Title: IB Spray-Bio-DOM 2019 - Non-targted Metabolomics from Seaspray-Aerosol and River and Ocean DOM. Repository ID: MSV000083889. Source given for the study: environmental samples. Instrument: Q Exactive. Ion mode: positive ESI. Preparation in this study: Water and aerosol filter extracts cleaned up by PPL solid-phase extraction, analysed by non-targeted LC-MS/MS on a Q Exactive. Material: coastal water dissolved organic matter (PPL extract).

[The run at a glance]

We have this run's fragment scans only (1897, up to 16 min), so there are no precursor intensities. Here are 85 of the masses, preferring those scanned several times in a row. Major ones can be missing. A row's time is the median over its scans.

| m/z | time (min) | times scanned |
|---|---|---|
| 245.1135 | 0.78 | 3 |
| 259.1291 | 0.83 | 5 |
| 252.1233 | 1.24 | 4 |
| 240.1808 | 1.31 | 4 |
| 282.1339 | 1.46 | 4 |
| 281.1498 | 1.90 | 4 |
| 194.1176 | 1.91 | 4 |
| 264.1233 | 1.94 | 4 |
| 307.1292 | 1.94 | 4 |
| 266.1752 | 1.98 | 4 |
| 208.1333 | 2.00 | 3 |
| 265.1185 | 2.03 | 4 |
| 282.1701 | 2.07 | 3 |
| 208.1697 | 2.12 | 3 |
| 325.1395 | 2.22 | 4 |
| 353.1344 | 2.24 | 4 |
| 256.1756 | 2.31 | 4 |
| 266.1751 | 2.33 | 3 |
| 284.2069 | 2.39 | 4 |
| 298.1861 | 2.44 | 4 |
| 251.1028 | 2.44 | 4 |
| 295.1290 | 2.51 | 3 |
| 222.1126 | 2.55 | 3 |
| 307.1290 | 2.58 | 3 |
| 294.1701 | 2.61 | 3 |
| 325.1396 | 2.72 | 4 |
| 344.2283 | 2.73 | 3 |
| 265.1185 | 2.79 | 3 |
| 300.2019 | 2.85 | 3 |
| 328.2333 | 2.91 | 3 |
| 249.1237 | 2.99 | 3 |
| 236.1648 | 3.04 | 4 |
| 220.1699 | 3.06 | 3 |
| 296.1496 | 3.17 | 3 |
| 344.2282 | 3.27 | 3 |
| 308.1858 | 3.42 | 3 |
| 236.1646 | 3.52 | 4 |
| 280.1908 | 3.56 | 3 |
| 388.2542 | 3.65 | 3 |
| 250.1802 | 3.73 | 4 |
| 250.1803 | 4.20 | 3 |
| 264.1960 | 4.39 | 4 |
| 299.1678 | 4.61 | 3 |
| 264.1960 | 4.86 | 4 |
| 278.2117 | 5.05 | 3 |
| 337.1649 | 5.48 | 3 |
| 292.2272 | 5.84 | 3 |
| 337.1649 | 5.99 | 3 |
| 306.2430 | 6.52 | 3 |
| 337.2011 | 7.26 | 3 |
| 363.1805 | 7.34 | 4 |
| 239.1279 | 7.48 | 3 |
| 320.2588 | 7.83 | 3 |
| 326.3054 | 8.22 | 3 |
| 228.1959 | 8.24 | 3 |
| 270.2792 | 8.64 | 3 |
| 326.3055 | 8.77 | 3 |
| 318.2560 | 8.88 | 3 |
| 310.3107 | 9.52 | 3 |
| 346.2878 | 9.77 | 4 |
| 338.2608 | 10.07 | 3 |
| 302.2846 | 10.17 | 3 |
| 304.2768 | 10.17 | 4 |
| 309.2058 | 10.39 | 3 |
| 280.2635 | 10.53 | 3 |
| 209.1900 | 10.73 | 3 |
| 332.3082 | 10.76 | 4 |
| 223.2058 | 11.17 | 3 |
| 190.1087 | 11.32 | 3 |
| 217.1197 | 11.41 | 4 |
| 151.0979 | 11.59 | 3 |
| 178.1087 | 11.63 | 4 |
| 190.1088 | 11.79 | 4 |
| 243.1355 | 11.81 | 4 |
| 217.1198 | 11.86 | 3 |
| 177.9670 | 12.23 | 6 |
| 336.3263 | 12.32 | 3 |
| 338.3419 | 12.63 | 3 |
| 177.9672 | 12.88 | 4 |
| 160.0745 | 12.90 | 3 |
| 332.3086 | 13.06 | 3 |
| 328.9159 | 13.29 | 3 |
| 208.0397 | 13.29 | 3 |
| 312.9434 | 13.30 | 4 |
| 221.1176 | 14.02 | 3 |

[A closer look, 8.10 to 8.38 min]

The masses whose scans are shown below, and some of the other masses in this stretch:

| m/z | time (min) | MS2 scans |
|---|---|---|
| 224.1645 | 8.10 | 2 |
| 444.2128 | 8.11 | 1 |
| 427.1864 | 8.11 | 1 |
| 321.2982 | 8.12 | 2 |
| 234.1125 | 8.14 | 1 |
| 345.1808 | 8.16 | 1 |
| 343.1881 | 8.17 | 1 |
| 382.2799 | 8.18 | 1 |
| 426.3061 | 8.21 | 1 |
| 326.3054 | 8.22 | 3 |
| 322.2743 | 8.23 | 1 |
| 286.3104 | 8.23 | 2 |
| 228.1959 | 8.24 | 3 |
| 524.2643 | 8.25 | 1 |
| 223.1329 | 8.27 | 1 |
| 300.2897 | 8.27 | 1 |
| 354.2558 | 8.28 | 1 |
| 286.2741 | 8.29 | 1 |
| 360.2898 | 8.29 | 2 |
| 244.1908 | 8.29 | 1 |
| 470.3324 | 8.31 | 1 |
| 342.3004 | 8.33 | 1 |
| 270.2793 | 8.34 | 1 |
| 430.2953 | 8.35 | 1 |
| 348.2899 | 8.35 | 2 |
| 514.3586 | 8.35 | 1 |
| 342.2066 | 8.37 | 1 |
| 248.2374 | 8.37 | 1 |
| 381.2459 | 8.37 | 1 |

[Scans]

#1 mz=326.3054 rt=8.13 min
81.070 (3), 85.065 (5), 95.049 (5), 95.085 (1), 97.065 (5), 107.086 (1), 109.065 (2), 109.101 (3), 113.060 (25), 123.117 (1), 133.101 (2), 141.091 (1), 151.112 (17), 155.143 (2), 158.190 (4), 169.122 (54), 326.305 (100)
Ion formula C20H40NO2+; adduct and structure open.
Peaks:
m/z 81.070 C6H9+
m/z 85.065 C5H9O+
m/z 95.049 C6H7O+
m/z 97.065 C6H9O+
m/z 109.101 C8H13+
m/z 113.060 C6H9O2+
m/z 133.101 C10H13+
m/z 151.112 C10H15O+
m/z 158.190 C10H24N+
m/z 169.122 C10H17O2+
m/z 326.305 C20H40NO2+ (precursor)

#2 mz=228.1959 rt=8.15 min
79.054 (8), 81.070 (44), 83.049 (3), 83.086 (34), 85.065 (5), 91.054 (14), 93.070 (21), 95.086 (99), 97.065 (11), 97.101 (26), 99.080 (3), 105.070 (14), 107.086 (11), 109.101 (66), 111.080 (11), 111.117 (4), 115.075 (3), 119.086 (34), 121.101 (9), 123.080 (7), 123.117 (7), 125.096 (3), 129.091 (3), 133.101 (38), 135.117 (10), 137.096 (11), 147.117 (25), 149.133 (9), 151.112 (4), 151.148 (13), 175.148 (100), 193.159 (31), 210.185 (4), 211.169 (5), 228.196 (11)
Ion formula C13H26NO2+; adduct and structure open. Likely class: Fatty Acyls.
Peaks:
m/z 79.054 C6H7+
m/z 81.070 C6H9+
m/z 83.086 C6H11+
m/z 85.065 C5H9O+
m/z 91.054 C7H7+
m/z 93.070 C7H9+
m/z 95.086 C7H11+
m/z 97.065 C6H9O+
m/z 97.101 C7H13+
m/z 105.070 C8H9+
m/z 107.086 C8H11+
m/z 109.101 C8H13+
m/z 111.080 C7H11O+
m/z 111.117 C8H15+
m/z 119.086 C9H11+
m/z 121.101 C9H13+
m/z 123.080 C8H11O+
m/z 123.117 C9H15+
m/z 133.101 C10H13+
m/z 135.117 C10H15+
m/z 147.117 C11H15+
m/z 149.133 C11H17+
m/z 151.112 C10H15O+
m/z 151.148 C11H19+
m/z 175.148 C13H19+
m/z 193.159 C13H21O+
m/z 210.185 C13H24NO+
m/z 211.169 C13H23O2+
m/z 228.196 C13H26NO2+ (precursor)

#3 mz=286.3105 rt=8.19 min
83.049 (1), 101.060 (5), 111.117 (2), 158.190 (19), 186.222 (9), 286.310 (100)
Likely formula C18H40NO ([M]+, ion C18H40NO+).
Possible structures for C18H40NO [M]+ (probability):
CCCCCCCC[N+](C)(C)CCCCCCCCO (in silico) (0.16)
something else (0.84)
Peaks:
m/z 111.117 C8H15+
m/z 158.190 C10H24N+
m/z 186.222 C12H28N+
m/z 286.310 C18H40NO+ (precursor)

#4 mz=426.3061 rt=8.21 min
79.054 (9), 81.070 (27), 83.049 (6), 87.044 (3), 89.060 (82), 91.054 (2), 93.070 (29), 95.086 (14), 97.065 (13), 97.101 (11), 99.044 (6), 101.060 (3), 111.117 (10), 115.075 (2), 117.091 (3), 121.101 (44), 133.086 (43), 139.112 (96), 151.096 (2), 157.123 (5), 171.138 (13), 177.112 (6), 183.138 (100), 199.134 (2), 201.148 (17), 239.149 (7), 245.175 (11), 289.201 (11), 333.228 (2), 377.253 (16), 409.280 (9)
Likely formula C20H40O8 ([M+NH4]+, ion C20H44NO8+).
Possible structures for C20H40O8 [M+NH4]+ (probability):
COC(=O)CCCCCCCCOCCOCCOCCOCCOCCO (in silico) (0.13)
something else (0.87)
Peaks:
m/z 79.054 C6H7+
m/z 81.070 C6H9+
m/z 83.049 C5H7O+
m/z 89.060 C4H9O2+
m/z 93.070 C7H9+
m/z 95.086 C7H11+
m/z 97.065 C6H9O+
m/z 97.101 C7H13+
m/z 99.044 C5H7O2+
m/z 111.117 C8H15+
m/z 121.101 C9H13+
m/z 133.086 C6H13O3+
m/z 139.112 C9H15O+
m/z 157.123 C9H17O2+
m/z 171.138 C10H19O2+
m/z 177.112 C8H17O4+
m/z 183.138 C11H19O2+
m/z 201.148 C11H21O3+
m/z 239.149 C10H23O6+
m/z 377.253 C19H37O7+
m/z 409.280 C20H41O8+

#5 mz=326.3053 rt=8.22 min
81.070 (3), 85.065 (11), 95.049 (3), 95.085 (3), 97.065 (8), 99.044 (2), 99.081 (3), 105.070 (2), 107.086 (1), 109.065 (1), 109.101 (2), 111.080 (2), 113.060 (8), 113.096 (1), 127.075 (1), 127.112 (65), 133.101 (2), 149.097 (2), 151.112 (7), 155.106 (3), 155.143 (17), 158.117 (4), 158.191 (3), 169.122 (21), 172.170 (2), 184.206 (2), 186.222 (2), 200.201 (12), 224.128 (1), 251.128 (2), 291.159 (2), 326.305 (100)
Ion formula C20H40NO2+; adduct and structure open.
Peaks:
m/z 85.065 C5H9O+
m/z 95.085 C7H11+
m/z 97.065 C6H9O+
m/z 99.081 C6H11O+
m/z 113.060 C6H9O2+
m/z 127.112 C8H15O+
m/z 151.112 C10H15O+
m/z 155.143 C10H19O+
m/z 158.117 C8H16NO2+
m/z 158.191 C10H24N+
m/z 169.122 C10H17O2+
m/z 200.201 C12H26NO+
m/z 326.305 C20H40NO2+ (precursor)

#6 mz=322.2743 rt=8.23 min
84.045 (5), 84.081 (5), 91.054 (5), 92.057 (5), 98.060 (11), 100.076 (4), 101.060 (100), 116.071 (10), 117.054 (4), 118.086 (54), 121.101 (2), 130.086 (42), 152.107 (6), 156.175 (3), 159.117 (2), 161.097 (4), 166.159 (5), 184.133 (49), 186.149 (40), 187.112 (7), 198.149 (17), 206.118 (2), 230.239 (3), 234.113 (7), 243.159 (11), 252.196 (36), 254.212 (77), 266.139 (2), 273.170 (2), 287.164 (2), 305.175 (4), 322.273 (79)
Likely formula C20H35NO2 ([M+H]+, ion C20H36NO2+).
Peaks:
m/z 84.045 C4H6NO+
m/z 84.081 C5H10N+
m/z 91.054 C7H7+
m/z 98.060 C5H8NO+
m/z 101.060 C5H9O2+
m/z 116.071 C5H10NO2+
m/z 118.086 C5H12NO2+
m/z 130.086 C6H12NO2+
m/z 152.107 C9H14NO+
m/z 166.159 C11H20N+
m/z 184.133 C10H18NO2+
m/z 186.149 C10H20NO2+
m/z 198.149 C11H20NO2+
m/z 252.196 C15H26NO2+
m/z 254.212 C15H28NO2+
m/z 322.273 C20H36NO2+ (precursor)

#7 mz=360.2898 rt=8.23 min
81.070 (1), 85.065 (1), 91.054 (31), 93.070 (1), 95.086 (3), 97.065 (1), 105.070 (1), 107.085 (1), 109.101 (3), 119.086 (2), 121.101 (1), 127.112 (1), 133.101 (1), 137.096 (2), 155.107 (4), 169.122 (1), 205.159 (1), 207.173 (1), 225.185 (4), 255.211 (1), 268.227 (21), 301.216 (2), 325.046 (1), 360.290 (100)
Ion formula C23H38NO2+; adduct and structure open. Likely class: Benzene and substituted derivatives.
Peaks:
m/z 81.070 C6H9+
m/z 91.054 C7H7+
m/z 95.086 C7H11+
m/z 109.101 C8H13+
m/z 119.086 C9H11+
m/z 137.096 C9H13O+
m/z 155.107 C9H15O2+
m/z 225.185 C14H25O2+
m/z 268.227 C16H30NO2+
m/z 301.216 C20H29O2+
m/z 360.290 C23H38NO2+ (precursor)

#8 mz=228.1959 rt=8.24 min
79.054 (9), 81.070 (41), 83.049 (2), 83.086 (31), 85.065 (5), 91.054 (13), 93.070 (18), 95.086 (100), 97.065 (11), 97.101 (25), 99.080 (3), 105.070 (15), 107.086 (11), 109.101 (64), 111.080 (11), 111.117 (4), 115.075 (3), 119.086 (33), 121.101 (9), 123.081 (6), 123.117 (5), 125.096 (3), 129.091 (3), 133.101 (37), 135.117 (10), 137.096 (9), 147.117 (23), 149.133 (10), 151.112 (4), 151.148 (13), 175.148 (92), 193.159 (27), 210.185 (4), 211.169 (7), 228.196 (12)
Ion formula C13H26NO2+; adduct and structure open. Likely class: Fatty Acyls.
Peaks:
m/z 79.054 C6H7+
m/z 81.070 C6H9+
m/z 83.086 C6H11+
m/z 85.065 C5H9O+
m/z 91.054 C7H7+
m/z 93.070 C7H9+
m/z 95.086 C7H11+
m/z 97.065 C6H9O+
m/z 97.101 C7H13+
m/z 105.070 C8H9+
m/z 107.086 C8H11+
m/z 109.101 C8H13+
m/z 111.080 C7H11O+
m/z 111.117 C8H15+
m/z 119.086 C9H11+
m/z 121.101 C9H13+
m/z 123.081 C8H11O+
m/z 123.117 C9H15+
m/z 133.101 C10H13+
m/z 135.117 C10H15+
m/z 147.117 C11H15+
m/z 149.133 C11H17+
m/z 151.148 C11H19+
m/z 175.148 C13H19+
m/z 193.159 C13H21O+
m/z 210.185 C13H24NO+
m/z 211.169 C13H23O2+
m/z 228.196 C13H26NO2+ (precursor)

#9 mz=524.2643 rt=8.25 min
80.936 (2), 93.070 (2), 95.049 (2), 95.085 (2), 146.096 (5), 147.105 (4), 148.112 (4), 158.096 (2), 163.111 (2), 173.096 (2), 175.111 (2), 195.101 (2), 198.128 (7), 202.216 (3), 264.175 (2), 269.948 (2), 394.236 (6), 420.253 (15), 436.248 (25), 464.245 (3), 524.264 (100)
Tentative composition C30H38NO7+.
Peaks:
m/z 93.070 C7H9+
m/z 95.049 C6H7O+
m/z 95.085 C7H11+
m/z 146.096 C10H12N+
m/z 147.105 C10H13N+•
m/z 148.112 C10H14N+
m/z 158.096 C11H12N+
m/z 163.111 C11H15O+
m/z 173.096 C12H13O+
m/z 175.111 C12H15O+
m/z 195.101 C11H15O3+
m/z 198.128 C14H16N+
m/z 202.216 C12H28NO+
m/z 264.175 C19H22N+
m/z 394.236 C22H34O6+•
m/z 420.253 C27H34NO3+
m/z 436.248 C27H34NO4+
m/z 524.264 C30H38NO7+ (precursor)

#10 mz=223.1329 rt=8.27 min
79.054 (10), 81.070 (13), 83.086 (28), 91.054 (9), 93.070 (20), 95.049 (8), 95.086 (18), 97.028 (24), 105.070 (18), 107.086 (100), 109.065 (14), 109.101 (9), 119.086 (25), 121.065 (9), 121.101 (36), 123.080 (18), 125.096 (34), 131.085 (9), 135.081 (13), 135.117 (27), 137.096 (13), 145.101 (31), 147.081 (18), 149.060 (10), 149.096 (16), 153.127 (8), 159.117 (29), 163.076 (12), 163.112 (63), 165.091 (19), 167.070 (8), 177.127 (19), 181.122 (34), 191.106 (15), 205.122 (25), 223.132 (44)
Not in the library, but it fragments like Eremofortin B (CC(C)=C1CC2(C)C(=CC1=O)C1OC1C(O)C2C) offset by -26.0157 = -C2H2. So [M+H]+ of C13H18O3. The formula is firmer than the structure.
Peaks:
m/z 79.054 C6H7+
m/z 81.070 C6H9+
m/z 93.070 C7H9+
m/z 95.049 C6H7O+
m/z 95.086 C7H11+
m/z 105.070 C8H9+
m/z 107.086 C8H11+
m/z 109.065 C7H9O+
m/z 109.101 C8H13+
m/z 119.086 C9H11+
m/z 121.065 C8H9O+
m/z 121.101 C9H13+
m/z 123.080 C8H11O+
m/z 125.096 C8H13O+
m/z 131.085 C10H11+
m/z 135.081 C9H11O+
m/z 135.117 C10H15+
m/z 137.096 C9H13O+
m/z 145.101 C11H13+
m/z 147.081 C10H11O+
m/z 149.096 C10H13O+
m/z 159.117 C12H15+
m/z 163.076 C10H11O2+
m/z 163.112 C11H15O+
m/z 165.091 C10H13O2+
m/z 167.070 C9H11O3+
m/z 177.127 C12H17O+
m/z 191.106 C12H15O2+
m/z 205.122 C13H17O2+
m/z 223.132 C13H19O3+ (precursor)

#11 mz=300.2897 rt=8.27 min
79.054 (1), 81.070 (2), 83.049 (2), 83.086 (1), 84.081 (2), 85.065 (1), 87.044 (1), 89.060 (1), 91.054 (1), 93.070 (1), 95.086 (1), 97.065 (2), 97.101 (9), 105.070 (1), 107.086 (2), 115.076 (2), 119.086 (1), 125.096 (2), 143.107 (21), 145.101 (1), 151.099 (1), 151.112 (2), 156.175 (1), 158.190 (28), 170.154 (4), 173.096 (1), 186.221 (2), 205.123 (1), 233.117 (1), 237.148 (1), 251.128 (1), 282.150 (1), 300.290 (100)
Likely formula C18H38NO2 ([M]+, ion C18H38NO2+).
Possible structures for C18H38NO2 [M]+ (probability):
CCCCCCCC[N+](C)(C)CCCCCCCC(=O)O (in silico) (0.10)
something else (0.90)
Peaks:
m/z 81.070 C6H9+
m/z 83.049 C5H7O+
m/z 84.081 C5H10N+
m/z 97.065 C6H9O+
m/z 97.101 C7H13+
m/z 107.086 C8H11+
m/z 115.076 C6H11O2+
m/z 125.096 C8H13O+
m/z 143.107 C8H15O2+
m/z 151.112 C10H15O+
m/z 156.175 C10H22N+
m/z 158.190 C10H24N+
m/z 170.154 C10H20NO+
m/z 186.221 C12H28N+
m/z 300.290 C18H38NO2+ (precursor)

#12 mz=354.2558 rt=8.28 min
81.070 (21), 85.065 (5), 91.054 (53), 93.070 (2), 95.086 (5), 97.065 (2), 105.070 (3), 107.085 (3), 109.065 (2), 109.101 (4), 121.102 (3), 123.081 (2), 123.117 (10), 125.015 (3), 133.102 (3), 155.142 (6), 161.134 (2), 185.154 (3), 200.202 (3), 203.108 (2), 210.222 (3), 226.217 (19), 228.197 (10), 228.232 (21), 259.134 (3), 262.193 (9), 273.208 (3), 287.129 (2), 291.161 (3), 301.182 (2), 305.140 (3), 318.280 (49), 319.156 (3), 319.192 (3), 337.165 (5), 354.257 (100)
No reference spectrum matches. No formula scored well. Mass differences fit HCl to 318.280. Small ions: 123.117 C9H15+, 121.102 C9H13+, 109.101 C8H13+, 95.086 C7H11+, 91.054 C7H7+, 85.065 C5H9O+, 81.070 C6H9+. Commonly read as 91.054 (benzyl or tropylium), though other structures fit.

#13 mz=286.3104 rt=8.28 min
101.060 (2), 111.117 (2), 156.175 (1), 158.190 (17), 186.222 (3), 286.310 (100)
Likely formula C18H40NO ([M]+, ion C18H40NO+).
Possible structures for C18H40NO [M]+ (probability):
CCCCCCCC[N+](C)(C)CCCCCCCCO (in silico) (0.16)
something else (0.84)
Peaks:
m/z 111.117 C8H15+
m/z 158.190 C10H24N+
m/z 186.222 C12H28N+
m/z 286.310 C18H40NO+ (precursor)

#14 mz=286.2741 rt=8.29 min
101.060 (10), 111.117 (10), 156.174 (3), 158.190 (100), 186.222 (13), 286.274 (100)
Ion formula C17H36NO2+; adduct and structure open.
Peaks:
m/z 101.060 C5H9O2+
m/z 111.117 C8H15+
m/z 158.190 C10H24N+
m/z 186.222 C12H28N+
m/z 286.274 C17H36NO2+ (precursor)

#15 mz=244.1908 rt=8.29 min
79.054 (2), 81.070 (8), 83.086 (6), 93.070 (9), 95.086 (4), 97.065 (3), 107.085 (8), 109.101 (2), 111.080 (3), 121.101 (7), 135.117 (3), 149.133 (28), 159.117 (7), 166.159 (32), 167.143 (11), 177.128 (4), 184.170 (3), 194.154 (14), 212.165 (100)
Ion formula C13H26NO3+; adduct and structure open. Likely class: Fatty Acyls.
Peaks:
m/z 81.070 C6H9+
m/z 83.086 C6H11+
m/z 93.070 C7H9+
m/z 107.085 C8H11+
m/z 121.101 C9H13+
m/z 149.133 C11H17+
m/z 159.117 C12H15+
m/z 166.159 C11H20N+
m/z 167.143 C11H19O+
m/z 177.128 C12H17O+
m/z 194.154 C12H20NO+
m/z 212.165 C12H22NO2+

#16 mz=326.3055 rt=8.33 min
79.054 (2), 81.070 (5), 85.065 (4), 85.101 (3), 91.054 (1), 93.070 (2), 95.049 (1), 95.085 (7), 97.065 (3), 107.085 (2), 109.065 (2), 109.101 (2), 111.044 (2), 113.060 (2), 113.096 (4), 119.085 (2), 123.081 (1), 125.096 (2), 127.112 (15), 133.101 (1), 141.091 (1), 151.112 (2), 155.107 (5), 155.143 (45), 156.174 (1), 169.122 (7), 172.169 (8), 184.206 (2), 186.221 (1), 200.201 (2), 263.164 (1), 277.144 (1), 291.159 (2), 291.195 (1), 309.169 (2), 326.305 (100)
Ion formula C20H40NO2+; adduct and structure open.
Peaks:
m/z 81.070 C6H9+
m/z 85.065 C5H9O+
m/z 85.101 C6H13+
m/z 93.070 C7H9+
m/z 95.085 C7H11+
m/z 97.065 C6H9O+
m/z 107.085 C8H11+
m/z 109.101 C8H13+
m/z 113.060 C6H9O2+
m/z 113.096 C7H13O+
m/z 119.085 C9H11+
m/z 127.112 C8H15O+
m/z 151.112 C10H15O+
m/z 155.107 C9H15O2+
m/z 155.143 C10H19O+
m/z 169.122 C10H17O2+
m/z 172.169 C10H22NO+
m/z 200.201 C12H26NO+
m/z 326.305 C20H40NO2+ (precursor)

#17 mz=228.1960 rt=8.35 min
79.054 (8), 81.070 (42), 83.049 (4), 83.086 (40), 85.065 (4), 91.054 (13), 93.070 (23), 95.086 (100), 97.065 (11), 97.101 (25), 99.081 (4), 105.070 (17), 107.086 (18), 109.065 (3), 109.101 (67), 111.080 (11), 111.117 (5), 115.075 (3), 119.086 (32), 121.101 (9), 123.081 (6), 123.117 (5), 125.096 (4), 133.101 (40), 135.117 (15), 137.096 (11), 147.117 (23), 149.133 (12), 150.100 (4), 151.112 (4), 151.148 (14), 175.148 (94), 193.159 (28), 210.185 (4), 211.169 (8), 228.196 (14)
Ion formula C13H26NO2+; adduct and structure open. Likely class: Fatty Acyls.
Peaks:
m/z 79.054 C6H7+
m/z 81.070 C6H9+
m/z 83.049 C5H7O+
m/z 83.086 C6H11+
m/z 91.054 C7H7+
m/z 93.070 C7H9+
m/z 95.086 C7H11+
m/z 97.065 C6H9O+
m/z 97.101 C7H13+
m/z 99.081 C6H11O+
m/z 105.070 C8H9+
m/z 107.086 C8H11+
m/z 109.101 C8H13+
m/z 111.080 C7H11O+
m/z 111.117 C8H15+
m/z 119.086 C9H11+
m/z 121.101 C9H13+
m/z 123.081 C8H11O+
m/z 123.117 C9H15+
m/z 125.096 C8H13O+
m/z 133.101 C10H13+
m/z 135.117 C10H15+
m/z 147.117 C11H15+
m/z 149.133 C11H17+
m/z 151.112 C10H15O+
m/z 151.148 C11H19+
m/z 175.148 C13H19+
m/z 193.159 C13H21O+
m/z 210.185 C13H24NO+
m/z 211.169 C13H23O2+
m/z 228.196 C13H26NO2+ (precursor)

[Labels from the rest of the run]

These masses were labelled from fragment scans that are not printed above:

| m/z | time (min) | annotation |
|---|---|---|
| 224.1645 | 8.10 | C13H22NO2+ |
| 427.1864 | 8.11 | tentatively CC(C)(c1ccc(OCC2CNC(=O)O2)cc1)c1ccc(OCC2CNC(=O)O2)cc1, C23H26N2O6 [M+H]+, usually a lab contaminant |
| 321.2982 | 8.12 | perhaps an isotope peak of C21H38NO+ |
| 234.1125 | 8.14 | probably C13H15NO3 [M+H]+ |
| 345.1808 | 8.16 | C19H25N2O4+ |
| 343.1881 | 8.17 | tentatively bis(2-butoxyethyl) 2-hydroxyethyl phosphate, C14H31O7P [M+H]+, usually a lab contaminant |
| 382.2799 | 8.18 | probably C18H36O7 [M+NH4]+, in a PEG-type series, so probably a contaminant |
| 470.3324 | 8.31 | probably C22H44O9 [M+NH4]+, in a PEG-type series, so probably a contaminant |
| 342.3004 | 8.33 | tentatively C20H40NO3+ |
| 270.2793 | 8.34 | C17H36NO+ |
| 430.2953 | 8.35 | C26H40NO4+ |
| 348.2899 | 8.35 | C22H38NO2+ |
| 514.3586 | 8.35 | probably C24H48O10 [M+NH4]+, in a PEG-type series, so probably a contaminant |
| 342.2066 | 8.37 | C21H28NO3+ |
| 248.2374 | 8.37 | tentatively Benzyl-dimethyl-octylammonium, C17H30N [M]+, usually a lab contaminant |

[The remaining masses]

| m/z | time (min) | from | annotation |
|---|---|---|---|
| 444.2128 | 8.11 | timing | probably [M+NH4]+ of the molecule that gives 427.1864 (C23H26N2O6), usually a lab contaminant |
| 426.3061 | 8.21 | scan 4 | probably C20H40O8 [M+NH4]+, in a PEG-type series, so probably a contaminant |
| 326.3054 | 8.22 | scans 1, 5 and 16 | C20H40NO2+ |
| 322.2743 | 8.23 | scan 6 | probably C20H35NO2 [M+H]+ |
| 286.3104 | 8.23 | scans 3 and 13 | probably C18H40NO [M]+ |
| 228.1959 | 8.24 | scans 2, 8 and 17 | C13H26NO2+ |
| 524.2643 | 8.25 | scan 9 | tentatively C30H38NO7+ |
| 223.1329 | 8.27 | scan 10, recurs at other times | probably C13H18O3 [M+H]+ (perhaps background, or a peak's tail) |
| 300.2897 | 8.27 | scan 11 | probably C18H38NO2 [M]+ |
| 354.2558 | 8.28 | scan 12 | unknown |
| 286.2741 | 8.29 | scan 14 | C17H36NO2+ |
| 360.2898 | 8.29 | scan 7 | C23H38NO2+ |
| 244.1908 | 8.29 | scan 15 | C13H26NO3+ |
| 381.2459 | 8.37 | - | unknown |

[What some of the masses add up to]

- At 8.11 min, 2 masses probably come from one molecule, tentatively CC(C)(c1ccc(OCC2CNC(=O)O2)cc1)c1ccc(OCC2CNC(=O)O2)cc1 (C23H26N2O6), usually a lab contaminant: 427.1864 [M+H]+ and 444.2128 [M+NH4]+.